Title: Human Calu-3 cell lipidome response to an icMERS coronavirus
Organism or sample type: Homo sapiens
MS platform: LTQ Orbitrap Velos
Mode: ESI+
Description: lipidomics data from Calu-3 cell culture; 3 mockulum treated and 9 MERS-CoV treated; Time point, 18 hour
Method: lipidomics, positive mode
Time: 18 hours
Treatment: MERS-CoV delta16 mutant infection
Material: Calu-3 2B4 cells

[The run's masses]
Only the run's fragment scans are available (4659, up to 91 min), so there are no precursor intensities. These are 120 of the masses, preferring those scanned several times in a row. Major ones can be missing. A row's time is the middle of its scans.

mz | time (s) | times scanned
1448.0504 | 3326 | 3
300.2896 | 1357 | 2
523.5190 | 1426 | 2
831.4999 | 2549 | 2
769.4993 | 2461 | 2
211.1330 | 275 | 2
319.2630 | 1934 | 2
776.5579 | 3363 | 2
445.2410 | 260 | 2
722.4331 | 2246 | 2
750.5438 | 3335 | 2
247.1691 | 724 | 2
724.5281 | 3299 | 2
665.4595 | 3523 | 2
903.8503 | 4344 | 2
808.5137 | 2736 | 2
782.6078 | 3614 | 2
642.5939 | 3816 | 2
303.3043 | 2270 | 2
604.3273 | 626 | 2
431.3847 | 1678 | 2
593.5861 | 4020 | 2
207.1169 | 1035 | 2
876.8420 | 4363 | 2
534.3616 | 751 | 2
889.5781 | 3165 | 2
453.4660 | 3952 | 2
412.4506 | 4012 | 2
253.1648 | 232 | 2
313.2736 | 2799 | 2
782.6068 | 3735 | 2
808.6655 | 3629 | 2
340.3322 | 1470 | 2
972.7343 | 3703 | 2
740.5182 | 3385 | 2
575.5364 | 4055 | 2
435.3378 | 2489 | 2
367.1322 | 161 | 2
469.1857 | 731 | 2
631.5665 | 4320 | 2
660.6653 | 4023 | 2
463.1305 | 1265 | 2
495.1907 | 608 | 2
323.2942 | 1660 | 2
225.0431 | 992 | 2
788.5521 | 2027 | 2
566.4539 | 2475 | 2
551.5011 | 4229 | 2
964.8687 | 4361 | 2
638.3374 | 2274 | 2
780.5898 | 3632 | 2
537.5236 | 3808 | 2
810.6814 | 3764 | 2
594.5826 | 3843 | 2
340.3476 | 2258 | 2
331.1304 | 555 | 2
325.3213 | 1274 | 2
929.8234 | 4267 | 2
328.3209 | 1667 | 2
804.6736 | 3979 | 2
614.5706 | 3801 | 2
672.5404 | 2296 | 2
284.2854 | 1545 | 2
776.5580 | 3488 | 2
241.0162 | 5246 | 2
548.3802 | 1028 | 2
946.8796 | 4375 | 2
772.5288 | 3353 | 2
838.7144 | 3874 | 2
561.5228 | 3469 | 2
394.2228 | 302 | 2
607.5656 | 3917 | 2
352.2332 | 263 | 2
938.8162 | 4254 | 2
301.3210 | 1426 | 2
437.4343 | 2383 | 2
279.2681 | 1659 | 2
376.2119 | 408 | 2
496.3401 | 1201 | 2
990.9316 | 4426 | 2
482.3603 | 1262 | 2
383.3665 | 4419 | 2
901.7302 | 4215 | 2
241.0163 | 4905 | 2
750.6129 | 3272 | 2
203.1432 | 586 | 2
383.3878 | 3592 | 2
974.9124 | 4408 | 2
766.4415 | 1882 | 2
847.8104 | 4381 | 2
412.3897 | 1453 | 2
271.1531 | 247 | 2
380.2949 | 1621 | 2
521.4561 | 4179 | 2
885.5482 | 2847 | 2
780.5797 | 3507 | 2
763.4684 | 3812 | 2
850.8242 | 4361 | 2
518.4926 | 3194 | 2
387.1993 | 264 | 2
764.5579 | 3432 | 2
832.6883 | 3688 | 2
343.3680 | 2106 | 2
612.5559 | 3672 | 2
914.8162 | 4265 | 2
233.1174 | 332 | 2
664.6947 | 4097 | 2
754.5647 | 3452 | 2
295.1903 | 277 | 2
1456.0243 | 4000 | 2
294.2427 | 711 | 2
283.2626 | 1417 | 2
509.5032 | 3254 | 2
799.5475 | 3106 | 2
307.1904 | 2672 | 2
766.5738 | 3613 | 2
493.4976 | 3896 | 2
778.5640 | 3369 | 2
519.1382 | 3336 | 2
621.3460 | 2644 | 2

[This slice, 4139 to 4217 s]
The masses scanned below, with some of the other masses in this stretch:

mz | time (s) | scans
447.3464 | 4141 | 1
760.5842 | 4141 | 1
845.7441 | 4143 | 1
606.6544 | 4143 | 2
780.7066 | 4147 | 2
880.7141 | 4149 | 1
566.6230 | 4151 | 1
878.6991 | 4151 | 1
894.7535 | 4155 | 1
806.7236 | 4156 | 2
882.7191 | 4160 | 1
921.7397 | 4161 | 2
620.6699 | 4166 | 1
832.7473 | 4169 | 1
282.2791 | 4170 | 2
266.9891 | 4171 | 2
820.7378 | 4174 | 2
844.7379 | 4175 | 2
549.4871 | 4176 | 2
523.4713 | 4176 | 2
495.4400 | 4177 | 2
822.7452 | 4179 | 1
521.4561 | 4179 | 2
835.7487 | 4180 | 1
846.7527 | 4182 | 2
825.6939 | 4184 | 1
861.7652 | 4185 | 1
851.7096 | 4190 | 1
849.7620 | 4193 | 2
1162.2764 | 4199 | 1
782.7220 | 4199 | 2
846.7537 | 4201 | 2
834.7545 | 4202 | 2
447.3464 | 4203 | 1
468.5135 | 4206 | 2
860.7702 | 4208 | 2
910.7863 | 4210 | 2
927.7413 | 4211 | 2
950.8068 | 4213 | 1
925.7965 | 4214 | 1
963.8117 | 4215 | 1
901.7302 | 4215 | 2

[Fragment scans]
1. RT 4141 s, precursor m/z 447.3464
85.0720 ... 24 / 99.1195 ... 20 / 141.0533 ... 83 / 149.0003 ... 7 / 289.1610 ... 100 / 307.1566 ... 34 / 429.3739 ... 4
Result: The ion is C28H47O4+. A better scan would help confirm this. Much of the strong signal is not assigned to this ion.

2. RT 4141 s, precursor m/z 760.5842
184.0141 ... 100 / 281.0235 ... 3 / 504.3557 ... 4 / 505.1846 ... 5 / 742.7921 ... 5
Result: The ion is C42H83NO8P+. A better scan would help confirm this.

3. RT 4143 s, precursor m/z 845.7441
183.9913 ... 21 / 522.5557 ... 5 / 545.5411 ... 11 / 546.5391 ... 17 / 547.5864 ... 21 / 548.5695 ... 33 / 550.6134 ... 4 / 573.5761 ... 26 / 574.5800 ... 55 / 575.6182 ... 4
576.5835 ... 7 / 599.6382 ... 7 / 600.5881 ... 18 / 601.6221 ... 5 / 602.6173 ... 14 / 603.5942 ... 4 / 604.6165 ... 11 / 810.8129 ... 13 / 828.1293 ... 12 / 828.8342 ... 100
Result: Tentative composition C53H98NO6+. The selected precursor is its M+1 isotope peak.

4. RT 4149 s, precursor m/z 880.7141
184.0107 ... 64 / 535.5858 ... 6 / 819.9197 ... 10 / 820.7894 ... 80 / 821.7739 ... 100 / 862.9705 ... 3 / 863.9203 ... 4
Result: Tentative composition C52H99NO7P+. A better scan would help confirm this. Much of the strong signal is not assigned to this ion.

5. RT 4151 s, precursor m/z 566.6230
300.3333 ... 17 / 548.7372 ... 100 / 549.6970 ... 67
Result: Reads as inorganic or metal-containing ion.

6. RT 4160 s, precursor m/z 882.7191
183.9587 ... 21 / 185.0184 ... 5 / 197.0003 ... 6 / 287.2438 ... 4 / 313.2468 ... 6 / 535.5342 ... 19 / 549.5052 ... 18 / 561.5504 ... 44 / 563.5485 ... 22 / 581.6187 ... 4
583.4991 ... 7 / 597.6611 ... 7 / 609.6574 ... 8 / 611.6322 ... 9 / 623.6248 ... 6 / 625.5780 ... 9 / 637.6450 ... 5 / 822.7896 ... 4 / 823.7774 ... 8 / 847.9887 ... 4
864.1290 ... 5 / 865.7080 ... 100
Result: Tentative composition C52H99NO7P+. The selected precursor is its M+2 isotope peak.

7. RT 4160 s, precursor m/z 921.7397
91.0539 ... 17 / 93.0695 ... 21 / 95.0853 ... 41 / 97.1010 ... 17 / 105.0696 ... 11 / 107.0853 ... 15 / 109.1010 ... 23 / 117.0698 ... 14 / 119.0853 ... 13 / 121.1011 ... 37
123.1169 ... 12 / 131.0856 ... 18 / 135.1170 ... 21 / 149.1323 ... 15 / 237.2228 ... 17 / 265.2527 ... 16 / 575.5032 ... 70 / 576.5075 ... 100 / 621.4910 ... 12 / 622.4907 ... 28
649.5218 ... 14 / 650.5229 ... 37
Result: Low-mass fragments fit 149.1323 C11H17+, 135.1170 C10H15+, 131.0856 C10H11+, 123.1169 C9H15+, 121.1011 C9H13+, 119.0853 C9H11+, 117.0698 C9H9+, 109.1010 C8H13+, 107.0853 C8H11+, 105.0696 C8H9+, 97.1010 C7H13+, 95.0853 C7H11+, 93.0695 C7H9+, 91.0539 C7H7+. Often a marker: 91.0539 (benzyl or tropylium); isomers are possible.

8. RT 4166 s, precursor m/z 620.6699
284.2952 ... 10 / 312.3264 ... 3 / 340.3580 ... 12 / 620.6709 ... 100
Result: Tentative composition C42H86NO+.
Fragment ions: 620.6709: C42H86NO+ precursor; 340.3580: C22H46NO+; 312.3264: C20H42NO+; 284.2952: C18H38NO+

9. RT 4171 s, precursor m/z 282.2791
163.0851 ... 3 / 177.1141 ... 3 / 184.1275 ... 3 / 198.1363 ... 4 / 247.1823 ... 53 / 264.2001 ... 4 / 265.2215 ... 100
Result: Tentative composition C18H36NO+. Much of the strong signal is not assigned to this ion.

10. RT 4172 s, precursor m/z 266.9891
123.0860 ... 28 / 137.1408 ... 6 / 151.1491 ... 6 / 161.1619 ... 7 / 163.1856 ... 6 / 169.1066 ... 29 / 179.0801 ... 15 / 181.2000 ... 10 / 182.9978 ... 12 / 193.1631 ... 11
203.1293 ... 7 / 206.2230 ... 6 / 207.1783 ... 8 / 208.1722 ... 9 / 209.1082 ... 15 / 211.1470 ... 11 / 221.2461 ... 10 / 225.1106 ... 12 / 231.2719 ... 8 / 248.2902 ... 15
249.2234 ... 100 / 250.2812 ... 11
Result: Reads as inorganic or metal-containing ion. A better scan would help confirm this.

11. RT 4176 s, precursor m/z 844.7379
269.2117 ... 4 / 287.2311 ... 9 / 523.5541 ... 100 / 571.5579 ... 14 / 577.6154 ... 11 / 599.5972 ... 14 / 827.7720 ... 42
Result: Tentative composition C53H98NO6+.

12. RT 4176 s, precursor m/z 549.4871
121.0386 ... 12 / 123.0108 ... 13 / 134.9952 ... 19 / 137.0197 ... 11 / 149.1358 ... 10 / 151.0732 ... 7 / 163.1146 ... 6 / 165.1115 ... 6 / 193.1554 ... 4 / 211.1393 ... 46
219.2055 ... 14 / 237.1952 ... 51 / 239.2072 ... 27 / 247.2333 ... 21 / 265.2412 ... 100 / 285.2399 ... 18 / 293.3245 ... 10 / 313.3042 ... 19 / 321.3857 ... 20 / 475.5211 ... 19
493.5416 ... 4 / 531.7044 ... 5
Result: The ion is C35H65O4+. A better scan would help confirm this.

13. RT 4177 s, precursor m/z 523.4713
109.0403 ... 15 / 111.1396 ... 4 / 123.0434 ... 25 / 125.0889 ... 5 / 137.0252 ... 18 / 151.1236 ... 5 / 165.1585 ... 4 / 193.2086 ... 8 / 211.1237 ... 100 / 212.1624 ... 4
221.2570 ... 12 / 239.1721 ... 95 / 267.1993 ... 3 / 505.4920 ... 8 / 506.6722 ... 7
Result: The ion is C33H63O4+. A better scan would help confirm this.

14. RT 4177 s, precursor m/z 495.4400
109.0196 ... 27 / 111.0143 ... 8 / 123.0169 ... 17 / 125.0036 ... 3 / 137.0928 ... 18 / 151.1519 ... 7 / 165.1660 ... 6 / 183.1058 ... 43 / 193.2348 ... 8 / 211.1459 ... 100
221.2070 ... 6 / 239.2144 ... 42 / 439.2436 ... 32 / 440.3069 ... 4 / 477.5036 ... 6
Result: The ion is C31H59O4+. A better scan would help confirm this.

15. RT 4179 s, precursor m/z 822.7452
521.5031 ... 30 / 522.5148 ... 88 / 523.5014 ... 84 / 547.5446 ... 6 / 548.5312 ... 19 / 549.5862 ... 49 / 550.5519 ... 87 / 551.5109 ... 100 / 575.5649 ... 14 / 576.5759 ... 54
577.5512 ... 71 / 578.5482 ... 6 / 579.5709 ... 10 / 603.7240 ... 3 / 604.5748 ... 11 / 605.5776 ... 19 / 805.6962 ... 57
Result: The ion is C51H98NO6+. The selected precursor is its M+2 isotope peak.

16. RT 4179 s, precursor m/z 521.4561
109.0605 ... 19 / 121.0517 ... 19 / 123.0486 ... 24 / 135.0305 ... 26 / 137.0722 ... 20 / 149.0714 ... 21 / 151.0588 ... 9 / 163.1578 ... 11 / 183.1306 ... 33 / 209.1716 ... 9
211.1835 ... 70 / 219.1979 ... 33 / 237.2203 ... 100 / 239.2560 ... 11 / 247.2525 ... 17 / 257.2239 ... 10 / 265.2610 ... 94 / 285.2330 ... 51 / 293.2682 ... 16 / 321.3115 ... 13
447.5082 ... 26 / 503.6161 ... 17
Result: The ion is C33H61O4+. A better scan would help confirm this.

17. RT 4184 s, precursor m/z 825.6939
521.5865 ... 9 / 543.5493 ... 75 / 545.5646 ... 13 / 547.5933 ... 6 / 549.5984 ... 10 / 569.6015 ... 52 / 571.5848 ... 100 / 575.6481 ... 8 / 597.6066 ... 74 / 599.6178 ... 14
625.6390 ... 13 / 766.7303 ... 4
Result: The ion is C51H94NaO6+. A better scan would help confirm this.

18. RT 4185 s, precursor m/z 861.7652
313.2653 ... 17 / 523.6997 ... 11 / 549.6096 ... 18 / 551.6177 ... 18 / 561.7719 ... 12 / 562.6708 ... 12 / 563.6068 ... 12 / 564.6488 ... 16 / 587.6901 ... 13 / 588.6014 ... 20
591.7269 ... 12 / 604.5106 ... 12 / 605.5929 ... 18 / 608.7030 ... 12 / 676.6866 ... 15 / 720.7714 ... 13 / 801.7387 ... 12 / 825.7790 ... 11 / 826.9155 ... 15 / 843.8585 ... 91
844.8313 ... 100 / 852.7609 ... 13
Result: Tentative composition C53H101N2O6+. Another ion of the same compound would help confirm this.

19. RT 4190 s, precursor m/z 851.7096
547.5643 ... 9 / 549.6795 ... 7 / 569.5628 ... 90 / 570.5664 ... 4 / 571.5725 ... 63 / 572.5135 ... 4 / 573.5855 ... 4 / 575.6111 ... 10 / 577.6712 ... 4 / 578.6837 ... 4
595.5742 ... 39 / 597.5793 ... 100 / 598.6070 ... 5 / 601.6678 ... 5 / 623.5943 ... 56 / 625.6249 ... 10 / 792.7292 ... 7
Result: Tentative composition C53H96NaO6+. A better scan would help confirm this.

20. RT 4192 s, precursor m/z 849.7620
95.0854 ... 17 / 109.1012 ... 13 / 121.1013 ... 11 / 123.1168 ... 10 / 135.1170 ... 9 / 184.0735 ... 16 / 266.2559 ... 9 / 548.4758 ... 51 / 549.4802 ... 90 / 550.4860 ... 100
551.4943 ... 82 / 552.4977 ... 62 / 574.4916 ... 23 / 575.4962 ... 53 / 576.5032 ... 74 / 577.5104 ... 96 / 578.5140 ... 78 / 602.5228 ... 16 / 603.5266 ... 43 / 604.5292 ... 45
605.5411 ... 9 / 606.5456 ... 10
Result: Low-mass fragments fit 135.1170 C10H15+, 123.1168 C9H15+, 121.1013 C9H13+, 109.1012 C8H13+, 95.0854 C7H11+.

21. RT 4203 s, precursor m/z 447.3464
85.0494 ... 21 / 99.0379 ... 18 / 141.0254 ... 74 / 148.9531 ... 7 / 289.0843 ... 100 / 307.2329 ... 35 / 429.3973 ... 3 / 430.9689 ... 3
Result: Tentative composition C28H47O4+. A better scan would help confirm this. Much of the strong signal is not assigned to this ion.

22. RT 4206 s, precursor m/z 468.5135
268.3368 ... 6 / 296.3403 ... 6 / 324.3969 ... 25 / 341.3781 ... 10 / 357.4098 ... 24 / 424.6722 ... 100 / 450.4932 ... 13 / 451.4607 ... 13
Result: The ion is C31H66NO+. A better scan would help confirm this.

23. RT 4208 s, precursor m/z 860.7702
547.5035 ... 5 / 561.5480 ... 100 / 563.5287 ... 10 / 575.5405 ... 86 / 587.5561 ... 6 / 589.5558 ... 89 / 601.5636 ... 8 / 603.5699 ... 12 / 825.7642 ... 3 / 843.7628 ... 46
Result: Tentative composition C54H102NO6+. A better scan would help confirm this.
Fragment ions: 603.5699: C40H75O3+; 589.5558: C39H73O3+; 575.5405: C38H71O3+

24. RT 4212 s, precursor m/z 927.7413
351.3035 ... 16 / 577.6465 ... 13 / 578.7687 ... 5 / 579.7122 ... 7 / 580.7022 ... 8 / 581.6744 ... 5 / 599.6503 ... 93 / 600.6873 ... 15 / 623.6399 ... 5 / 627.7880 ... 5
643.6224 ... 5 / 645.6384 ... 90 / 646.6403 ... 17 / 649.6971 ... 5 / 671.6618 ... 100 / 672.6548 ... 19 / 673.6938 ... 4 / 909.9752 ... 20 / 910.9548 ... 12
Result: The ion is C59H100NaO6+. A better scan would help confirm this.

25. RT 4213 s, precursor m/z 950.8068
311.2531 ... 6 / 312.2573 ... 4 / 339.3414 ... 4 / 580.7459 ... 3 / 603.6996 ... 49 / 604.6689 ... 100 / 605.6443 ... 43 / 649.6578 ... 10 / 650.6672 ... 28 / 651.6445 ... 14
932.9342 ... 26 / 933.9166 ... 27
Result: Tentative composition C61H106NO6+. The selected precursor is its M+2 isotope peak.

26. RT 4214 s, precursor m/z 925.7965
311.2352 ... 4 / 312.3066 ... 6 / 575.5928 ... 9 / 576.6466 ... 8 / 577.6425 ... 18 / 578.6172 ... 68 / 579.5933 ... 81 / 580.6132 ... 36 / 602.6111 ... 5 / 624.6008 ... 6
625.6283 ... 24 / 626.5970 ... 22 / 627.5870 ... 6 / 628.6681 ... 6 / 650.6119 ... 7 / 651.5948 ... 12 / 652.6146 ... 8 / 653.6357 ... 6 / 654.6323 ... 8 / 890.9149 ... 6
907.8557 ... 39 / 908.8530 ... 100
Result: Tentative composition C58H105N2O6+. Another ion of the same compound would help confirm this.

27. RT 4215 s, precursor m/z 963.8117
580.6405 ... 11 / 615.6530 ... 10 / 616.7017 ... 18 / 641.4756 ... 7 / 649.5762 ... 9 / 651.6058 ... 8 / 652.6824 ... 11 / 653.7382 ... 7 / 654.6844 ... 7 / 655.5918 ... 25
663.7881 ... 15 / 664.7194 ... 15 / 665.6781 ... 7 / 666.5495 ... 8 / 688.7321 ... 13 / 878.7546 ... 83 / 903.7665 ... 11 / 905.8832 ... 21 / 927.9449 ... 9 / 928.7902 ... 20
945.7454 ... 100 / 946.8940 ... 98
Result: Tentative composition C61H107N2O6+. Another ion of the same compound would help confirm this.

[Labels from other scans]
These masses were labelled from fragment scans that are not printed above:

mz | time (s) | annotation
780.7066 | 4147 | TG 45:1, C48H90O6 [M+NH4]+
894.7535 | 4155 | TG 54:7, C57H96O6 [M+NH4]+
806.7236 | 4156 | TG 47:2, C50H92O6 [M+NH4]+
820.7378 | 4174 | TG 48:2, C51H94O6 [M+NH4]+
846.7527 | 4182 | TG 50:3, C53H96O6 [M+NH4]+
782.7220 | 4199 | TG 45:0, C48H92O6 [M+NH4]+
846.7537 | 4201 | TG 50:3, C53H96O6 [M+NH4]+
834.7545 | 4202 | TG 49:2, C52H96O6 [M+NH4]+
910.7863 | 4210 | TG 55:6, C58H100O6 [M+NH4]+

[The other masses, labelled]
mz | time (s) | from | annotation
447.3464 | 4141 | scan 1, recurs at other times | probably C28H47O4+ (the spectrum may be mixed) (perhaps background, or a peak's tail)
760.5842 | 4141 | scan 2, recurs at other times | probably C42H83NO8P+ (perhaps background, or a peak's tail)
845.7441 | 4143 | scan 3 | perhaps an isotope peak of C53H98NO6+
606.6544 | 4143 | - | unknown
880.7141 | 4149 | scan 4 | tentatively C52H99NO7P+ (the spectrum may be mixed)
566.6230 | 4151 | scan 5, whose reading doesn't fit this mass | unknown
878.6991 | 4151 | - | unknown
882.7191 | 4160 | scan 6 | perhaps an isotope peak of C52H99NO7P+
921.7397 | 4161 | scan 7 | unknown
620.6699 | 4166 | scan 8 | tentatively C42H86NO+
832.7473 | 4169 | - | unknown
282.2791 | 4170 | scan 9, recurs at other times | tentatively C18H36NO+ (the spectrum may be mixed) (perhaps background, or a peak's tail)
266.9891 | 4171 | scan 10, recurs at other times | probably an inorganic or metal-containing ion (perhaps background, or a peak's tail)
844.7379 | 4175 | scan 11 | tentatively C53H98NO6+
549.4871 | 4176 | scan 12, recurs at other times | probably C35H65O4+ (perhaps background, or a peak's tail)
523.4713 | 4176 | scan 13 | probably C33H63O4+
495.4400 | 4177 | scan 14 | probably C31H59O4+
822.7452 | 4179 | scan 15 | perhaps an isotope peak of C51H98NO6+
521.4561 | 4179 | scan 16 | probably C33H61O4+
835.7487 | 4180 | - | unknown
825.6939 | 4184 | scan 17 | probably C51H94NaO6+
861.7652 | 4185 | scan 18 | tentatively C53H101N2O6+
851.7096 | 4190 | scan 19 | tentatively C53H96NaO6+
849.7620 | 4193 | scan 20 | unknown
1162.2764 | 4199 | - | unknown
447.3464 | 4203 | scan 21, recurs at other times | tentatively C28H47O4+ (the spectrum may be mixed) (perhaps background, or a peak's tail)
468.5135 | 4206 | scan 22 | probably C31H66NO+
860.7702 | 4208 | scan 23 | tentatively C54H102NO6+
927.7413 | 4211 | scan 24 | probably C59H100NaO6+
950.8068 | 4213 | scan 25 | perhaps an isotope peak of C61H106NO6+
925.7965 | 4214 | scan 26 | tentatively C58H105N2O6+
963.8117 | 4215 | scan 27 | tentatively C61H107N2O6+
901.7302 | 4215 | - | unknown